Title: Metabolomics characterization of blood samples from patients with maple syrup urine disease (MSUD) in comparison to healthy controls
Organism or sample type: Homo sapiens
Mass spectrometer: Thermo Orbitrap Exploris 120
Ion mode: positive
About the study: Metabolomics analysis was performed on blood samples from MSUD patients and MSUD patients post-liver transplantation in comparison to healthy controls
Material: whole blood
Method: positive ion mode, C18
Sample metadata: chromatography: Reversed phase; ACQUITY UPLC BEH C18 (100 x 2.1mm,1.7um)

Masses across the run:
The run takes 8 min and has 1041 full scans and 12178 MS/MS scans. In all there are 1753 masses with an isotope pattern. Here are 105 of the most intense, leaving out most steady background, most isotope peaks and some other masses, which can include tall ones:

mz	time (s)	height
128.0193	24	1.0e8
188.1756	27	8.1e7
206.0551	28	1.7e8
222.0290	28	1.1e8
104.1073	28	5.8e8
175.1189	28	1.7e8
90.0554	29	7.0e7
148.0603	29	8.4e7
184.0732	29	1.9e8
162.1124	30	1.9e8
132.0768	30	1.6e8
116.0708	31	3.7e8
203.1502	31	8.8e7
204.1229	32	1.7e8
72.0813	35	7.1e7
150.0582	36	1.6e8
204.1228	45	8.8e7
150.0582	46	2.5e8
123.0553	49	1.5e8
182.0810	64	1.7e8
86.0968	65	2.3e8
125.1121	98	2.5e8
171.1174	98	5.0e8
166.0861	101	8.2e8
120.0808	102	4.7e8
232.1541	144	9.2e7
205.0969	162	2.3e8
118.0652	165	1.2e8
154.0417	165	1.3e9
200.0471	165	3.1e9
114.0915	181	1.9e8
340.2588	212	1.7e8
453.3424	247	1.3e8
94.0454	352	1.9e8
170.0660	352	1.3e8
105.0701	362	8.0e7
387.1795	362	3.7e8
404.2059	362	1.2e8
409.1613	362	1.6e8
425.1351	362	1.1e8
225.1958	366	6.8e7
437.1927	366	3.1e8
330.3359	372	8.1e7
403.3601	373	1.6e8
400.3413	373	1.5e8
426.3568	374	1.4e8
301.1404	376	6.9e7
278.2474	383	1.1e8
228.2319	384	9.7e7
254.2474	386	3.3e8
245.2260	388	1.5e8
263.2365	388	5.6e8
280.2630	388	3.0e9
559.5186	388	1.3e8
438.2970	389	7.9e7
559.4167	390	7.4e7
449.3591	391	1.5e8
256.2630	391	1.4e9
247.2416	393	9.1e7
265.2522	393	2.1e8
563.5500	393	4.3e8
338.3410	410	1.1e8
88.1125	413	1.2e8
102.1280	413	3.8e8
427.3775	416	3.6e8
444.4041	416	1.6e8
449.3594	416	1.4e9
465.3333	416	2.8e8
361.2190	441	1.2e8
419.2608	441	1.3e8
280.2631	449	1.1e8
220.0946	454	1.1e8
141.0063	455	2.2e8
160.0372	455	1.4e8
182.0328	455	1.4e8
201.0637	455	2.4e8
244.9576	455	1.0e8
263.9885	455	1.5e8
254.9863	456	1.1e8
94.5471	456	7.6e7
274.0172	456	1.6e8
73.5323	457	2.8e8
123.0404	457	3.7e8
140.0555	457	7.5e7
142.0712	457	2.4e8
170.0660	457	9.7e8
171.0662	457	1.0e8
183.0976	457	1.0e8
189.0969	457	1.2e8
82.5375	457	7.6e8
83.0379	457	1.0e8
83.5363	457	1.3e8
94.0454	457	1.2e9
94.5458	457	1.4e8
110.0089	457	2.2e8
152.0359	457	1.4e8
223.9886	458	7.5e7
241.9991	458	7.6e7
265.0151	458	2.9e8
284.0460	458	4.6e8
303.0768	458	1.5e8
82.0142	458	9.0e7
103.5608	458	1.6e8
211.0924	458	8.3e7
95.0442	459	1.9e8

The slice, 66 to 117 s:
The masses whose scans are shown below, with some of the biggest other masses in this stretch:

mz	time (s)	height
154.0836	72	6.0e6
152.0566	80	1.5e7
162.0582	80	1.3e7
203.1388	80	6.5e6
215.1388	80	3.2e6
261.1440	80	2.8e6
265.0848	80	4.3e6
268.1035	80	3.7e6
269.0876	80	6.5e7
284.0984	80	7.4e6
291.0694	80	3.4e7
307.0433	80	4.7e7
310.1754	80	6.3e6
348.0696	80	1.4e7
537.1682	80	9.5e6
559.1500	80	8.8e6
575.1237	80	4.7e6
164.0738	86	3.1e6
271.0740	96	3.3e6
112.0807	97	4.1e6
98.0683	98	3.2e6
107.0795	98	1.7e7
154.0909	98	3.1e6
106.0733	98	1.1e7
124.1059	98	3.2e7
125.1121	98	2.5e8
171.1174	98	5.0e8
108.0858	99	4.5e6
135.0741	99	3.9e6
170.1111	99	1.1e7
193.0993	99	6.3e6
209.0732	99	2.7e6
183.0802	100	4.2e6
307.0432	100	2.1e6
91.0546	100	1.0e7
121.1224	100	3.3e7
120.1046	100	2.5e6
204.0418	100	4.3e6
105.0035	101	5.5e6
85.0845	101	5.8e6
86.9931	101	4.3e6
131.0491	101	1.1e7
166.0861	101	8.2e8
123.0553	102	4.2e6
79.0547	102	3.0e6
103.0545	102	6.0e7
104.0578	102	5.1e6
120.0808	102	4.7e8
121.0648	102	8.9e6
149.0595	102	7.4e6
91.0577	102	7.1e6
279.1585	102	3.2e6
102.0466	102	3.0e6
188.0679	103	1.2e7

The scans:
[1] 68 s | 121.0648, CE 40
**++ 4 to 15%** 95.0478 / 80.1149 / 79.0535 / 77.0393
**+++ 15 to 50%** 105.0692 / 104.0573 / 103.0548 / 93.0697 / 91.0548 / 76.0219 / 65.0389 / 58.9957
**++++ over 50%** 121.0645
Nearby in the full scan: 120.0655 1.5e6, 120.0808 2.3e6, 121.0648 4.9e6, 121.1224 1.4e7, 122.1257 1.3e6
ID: Composition C8H9O+; not identified further.
Annotated peaks: 65.0389: C5H5+ (loss of C3H4O) | 77.0393: C6H5+ (loss of C2H4O) | 79.0535: C6H7+ (loss of C2H2O) | 91.0548: C7H7+ (loss of CH2O) | 93.0697: C7H9+ (loss of CO) | 103.0548: C8H7+ (loss of H2O) | 121.0645: precursor

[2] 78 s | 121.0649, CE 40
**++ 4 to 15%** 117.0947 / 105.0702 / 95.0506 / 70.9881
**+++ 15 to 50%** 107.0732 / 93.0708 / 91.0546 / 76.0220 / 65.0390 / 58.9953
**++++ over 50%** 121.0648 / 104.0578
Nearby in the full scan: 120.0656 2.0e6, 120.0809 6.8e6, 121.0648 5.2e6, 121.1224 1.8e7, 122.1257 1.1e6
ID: Composition C8H9O+; not identified further. This scan alone may not settle the call. The spectrum may be mixed.

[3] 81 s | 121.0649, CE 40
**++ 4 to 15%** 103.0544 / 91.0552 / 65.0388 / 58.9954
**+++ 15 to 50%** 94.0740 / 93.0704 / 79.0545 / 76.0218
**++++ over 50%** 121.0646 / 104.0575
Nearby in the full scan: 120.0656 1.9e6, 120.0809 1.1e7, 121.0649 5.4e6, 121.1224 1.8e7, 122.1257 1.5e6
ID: Composition C8H9O+; not identified further. The spectrum may be mixed.

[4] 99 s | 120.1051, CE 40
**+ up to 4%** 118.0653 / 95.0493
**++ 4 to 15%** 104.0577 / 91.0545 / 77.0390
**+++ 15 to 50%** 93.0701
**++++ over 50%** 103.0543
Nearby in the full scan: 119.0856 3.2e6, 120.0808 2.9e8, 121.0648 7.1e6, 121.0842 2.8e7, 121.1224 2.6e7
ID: Not annotated. The spectrum may be mixed.

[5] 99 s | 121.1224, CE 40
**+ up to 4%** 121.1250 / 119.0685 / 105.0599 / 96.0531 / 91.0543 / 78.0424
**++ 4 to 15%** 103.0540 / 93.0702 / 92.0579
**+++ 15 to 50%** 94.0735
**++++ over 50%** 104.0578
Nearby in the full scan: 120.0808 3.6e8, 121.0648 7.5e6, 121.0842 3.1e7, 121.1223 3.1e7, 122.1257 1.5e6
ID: Unknown. The spectrum may be mixed.

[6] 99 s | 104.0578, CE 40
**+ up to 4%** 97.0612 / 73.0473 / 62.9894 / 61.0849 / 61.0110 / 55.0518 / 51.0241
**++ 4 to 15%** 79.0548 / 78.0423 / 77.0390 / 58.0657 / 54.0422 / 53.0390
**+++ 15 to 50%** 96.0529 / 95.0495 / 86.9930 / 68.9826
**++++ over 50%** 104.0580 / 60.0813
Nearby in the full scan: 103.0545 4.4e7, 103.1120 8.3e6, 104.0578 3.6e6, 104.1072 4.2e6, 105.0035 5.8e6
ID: Ion formula probably C8H7+. What was isolated is the M+1 isotope of that ion. The spectrum may be mixed.

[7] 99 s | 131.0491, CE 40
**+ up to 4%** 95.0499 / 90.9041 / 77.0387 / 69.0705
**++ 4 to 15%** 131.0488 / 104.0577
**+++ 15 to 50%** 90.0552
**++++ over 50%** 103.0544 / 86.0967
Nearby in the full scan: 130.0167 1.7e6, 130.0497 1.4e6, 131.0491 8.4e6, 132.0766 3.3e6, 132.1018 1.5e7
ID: Precursor loses CO to 103.0544. Fragments with one fitting formula: 103.0544 C8H7+.

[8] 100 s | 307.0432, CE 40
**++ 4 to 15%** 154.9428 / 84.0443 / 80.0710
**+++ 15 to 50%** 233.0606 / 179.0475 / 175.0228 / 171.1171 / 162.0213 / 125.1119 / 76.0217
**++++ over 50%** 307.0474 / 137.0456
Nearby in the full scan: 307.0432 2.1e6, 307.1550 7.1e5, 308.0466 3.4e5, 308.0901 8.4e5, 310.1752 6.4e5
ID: Fragments with one fitting formula: 137.0456 C5H5N4O+, 84.0443 C4H6NO+. Possible markers: 84.0443 (glutamate or glutamine fragment).

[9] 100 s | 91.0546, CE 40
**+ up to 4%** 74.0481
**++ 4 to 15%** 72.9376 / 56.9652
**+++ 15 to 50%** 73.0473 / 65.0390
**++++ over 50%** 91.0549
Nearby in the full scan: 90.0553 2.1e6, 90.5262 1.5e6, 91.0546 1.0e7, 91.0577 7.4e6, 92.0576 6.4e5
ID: Likely siloxane background ion.

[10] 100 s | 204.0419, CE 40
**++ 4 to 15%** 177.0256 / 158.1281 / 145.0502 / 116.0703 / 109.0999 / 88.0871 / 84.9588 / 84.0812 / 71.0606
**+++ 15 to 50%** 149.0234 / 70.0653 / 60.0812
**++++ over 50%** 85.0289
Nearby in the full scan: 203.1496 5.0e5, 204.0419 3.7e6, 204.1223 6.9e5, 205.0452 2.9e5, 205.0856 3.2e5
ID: Likely Phenylalanine, NC(Cc1ccccc1)C(=O)O (C9H11NO2, [M+K]+). This ion alone may not settle the call.
Annotated peaks: 70.0653: C4H8N+ | 84.0812: C5H10N+ | 85.0289: C4H5O2+ | 116.0703: C5H10NO2+ (loss of C4HK)

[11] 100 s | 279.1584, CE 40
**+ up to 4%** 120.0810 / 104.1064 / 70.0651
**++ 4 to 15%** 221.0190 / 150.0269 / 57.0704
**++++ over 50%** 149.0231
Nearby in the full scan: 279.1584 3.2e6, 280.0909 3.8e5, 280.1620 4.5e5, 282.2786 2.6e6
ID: [M+H]+ of C16H22O4; a weak lead is Dibutyl phthalate, CCCCOC(=O)c1ccccc1C(=O)OCCCC or something close to it.
Annotated peaks: 57.0704: C4H9+ | 149.0231: C8H5O3+

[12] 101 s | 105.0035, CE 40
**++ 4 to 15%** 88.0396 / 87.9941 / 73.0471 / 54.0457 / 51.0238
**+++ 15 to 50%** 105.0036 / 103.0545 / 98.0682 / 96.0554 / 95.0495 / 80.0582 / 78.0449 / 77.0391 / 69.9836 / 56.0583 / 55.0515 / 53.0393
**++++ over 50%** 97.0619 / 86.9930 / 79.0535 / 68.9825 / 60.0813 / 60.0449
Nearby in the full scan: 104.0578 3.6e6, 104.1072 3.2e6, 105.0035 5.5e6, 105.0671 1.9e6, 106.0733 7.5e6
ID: Precursor loses H2O to 86.9930, 2 H2O to 68.9825.

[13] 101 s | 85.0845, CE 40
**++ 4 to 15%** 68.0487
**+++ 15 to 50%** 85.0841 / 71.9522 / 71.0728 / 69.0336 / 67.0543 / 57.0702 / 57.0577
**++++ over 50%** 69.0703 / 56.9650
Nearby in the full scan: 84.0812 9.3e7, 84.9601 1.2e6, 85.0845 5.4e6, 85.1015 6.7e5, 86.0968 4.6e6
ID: Unknown.

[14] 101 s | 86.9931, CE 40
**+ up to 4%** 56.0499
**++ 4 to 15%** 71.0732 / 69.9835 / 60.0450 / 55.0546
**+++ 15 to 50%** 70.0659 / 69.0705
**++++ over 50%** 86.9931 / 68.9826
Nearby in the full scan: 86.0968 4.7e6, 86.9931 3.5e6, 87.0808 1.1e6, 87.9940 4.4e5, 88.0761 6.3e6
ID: Precursor loses H2O to 68.9826.

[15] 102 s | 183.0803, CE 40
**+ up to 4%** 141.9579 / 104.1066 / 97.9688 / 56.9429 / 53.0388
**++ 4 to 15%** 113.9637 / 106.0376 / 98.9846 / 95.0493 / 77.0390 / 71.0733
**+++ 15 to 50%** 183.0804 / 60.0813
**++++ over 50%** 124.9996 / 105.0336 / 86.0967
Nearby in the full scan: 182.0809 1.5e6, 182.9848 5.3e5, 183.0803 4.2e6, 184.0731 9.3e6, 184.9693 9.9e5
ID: Precursor loses C6H6 to 105.0336. Fragments with one fitting formula: 86.0967 C5H12N+, 60.0813 C3H10N+. Possible markers: 86.0967 (leucine or isoleucine immonium).

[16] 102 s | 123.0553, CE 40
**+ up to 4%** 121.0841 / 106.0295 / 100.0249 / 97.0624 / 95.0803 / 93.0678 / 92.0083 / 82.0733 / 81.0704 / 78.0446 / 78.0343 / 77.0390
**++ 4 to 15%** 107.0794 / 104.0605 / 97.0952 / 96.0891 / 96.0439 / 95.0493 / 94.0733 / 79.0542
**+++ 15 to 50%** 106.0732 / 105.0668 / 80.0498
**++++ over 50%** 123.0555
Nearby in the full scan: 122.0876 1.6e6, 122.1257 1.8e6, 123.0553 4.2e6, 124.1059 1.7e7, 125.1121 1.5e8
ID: Composition C6H7N2O+; not identified further.

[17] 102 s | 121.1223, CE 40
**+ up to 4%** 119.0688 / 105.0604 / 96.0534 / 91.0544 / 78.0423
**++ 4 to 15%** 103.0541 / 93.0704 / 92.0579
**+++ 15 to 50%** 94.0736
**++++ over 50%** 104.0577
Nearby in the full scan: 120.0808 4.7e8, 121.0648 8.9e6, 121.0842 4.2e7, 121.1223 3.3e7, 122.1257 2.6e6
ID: No confident match or formula. The spectrum may be mixed.

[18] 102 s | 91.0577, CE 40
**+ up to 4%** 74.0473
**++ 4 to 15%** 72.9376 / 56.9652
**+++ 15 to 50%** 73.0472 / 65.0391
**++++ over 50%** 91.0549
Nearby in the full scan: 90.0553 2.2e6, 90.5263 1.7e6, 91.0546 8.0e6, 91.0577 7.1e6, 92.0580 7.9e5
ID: Likely siloxane background ion. The spectrum may be mixed.

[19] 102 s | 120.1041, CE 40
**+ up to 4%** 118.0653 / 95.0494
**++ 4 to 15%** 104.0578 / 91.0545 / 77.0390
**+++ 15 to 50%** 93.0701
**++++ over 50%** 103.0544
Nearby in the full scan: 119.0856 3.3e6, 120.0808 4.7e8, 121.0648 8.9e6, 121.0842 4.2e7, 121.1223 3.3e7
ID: Not annotated. The spectrum may be mixed.

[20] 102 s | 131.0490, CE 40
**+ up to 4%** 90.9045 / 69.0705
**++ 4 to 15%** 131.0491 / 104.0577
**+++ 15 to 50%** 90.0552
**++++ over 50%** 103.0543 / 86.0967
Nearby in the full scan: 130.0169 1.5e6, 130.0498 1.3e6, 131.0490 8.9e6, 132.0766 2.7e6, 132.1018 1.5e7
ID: Precursor loses CO to 103.0543. Fragments with one fitting formula: 103.0543 C8H7+.

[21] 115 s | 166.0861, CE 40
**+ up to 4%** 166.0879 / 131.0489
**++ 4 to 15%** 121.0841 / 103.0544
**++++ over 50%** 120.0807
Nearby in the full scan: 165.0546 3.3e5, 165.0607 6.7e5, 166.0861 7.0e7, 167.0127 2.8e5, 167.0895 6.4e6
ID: This mass peaks at the same time as that of scan 10, and together they fit one molecule, C9H11NO2, as [M+K]+ there and [M+H]+ here. Level 2: Phenylalanine | C9H11NO2 | [M+H]+ | NC(Cc1ccccc1)C(=O)O.
Annotated peaks: 103.0544: C8H7+ (loss of CH5NO2) | 120.0807: C8H10N+ (loss of CH2O2) | 131.0489: C9H7O+ (loss of H2O + NH3) | 166.0879: precursor

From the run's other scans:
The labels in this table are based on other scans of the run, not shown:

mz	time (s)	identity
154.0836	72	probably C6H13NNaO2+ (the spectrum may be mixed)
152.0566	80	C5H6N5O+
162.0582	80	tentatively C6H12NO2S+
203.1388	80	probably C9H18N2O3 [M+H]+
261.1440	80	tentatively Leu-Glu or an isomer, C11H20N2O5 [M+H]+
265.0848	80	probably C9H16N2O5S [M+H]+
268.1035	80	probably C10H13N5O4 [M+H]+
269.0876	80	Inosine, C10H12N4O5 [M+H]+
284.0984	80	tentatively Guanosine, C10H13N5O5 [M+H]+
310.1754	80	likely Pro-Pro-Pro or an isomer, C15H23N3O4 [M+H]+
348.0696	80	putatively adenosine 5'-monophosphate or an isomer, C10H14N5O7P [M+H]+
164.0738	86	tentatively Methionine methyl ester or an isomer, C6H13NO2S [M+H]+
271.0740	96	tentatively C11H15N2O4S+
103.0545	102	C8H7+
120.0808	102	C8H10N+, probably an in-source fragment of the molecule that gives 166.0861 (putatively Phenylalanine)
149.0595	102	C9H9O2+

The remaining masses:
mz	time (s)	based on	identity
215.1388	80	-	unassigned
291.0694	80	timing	probably [M+Na]+ of the molecule that gives 269.0876 (Inosine)
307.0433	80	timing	probably [M+K]+ of the molecule that gives 269.0876 (Inosine)
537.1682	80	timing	probably [2M+H]+ of the molecule that gives 269.0876 (Inosine)
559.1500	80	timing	probably [2M+Na]+ of the molecule that gives 269.0876 (Inosine)
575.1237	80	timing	probably [2M+K]+ of the molecule that gives 269.0876 (Inosine)
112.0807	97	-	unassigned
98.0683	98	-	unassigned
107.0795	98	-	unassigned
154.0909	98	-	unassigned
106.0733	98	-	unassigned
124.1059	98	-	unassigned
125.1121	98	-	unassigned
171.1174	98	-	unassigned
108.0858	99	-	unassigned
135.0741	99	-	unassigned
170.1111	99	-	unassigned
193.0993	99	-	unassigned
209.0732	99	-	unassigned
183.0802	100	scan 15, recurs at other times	unassigned (perhaps background, or a peak's tail)
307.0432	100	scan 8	unassigned
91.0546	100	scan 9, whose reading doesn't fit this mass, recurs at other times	unassigned (perhaps background, or a peak's tail)
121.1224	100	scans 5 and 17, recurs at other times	unassigned (perhaps background, or a peak's tail)
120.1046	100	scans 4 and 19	unassigned
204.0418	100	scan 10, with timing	probably [M+K]+ of the molecule that gives 166.0861 (putatively Phenylalanine)
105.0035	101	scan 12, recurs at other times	unassigned (perhaps background, or a peak's tail)
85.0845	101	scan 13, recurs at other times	unassigned (perhaps background, or a peak's tail)
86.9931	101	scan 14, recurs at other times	unassigned (perhaps background, or a peak's tail)
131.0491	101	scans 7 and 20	unassigned
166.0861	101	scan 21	putatively Phenylalanine, C9H11NO2 [M+H]+
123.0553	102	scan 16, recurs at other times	probably C6H7N2O+ (perhaps background, or a peak's tail)
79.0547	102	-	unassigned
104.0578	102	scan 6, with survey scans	probably an isotope peak of 103.0545
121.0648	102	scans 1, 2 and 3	C8H9O+
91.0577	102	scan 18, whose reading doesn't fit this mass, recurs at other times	unassigned (perhaps background, or a peak's tail)
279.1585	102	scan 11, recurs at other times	tentatively Dibutyl phthalate or an isomer, C16H22O4 [M+H]+, usually a lab contaminant (perhaps background, or a peak's tail)
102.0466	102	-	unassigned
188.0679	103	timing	probably [M+Na]+ of the molecule that gives 166.0861 (putatively Phenylalanine)

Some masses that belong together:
- At 80 s, 6 masses probably come from one molecule, Inosine (C10H12N4O5): 269.0876 [M+H]+, 291.0694 [M+Na]+, 307.0433 [M+K]+, 537.1682 [2M+H]+, 559.1500 [2M+Na]+ and 575.1237 [2M+K]+.
- At 101 s, 4 masses probably come from one molecule, putatively Phenylalanine (C9H11NO2): 166.0861 [M+H]+, 188.0679 [M+Na]+, 204.0418 [M+K]+ and 120.0808 fragment.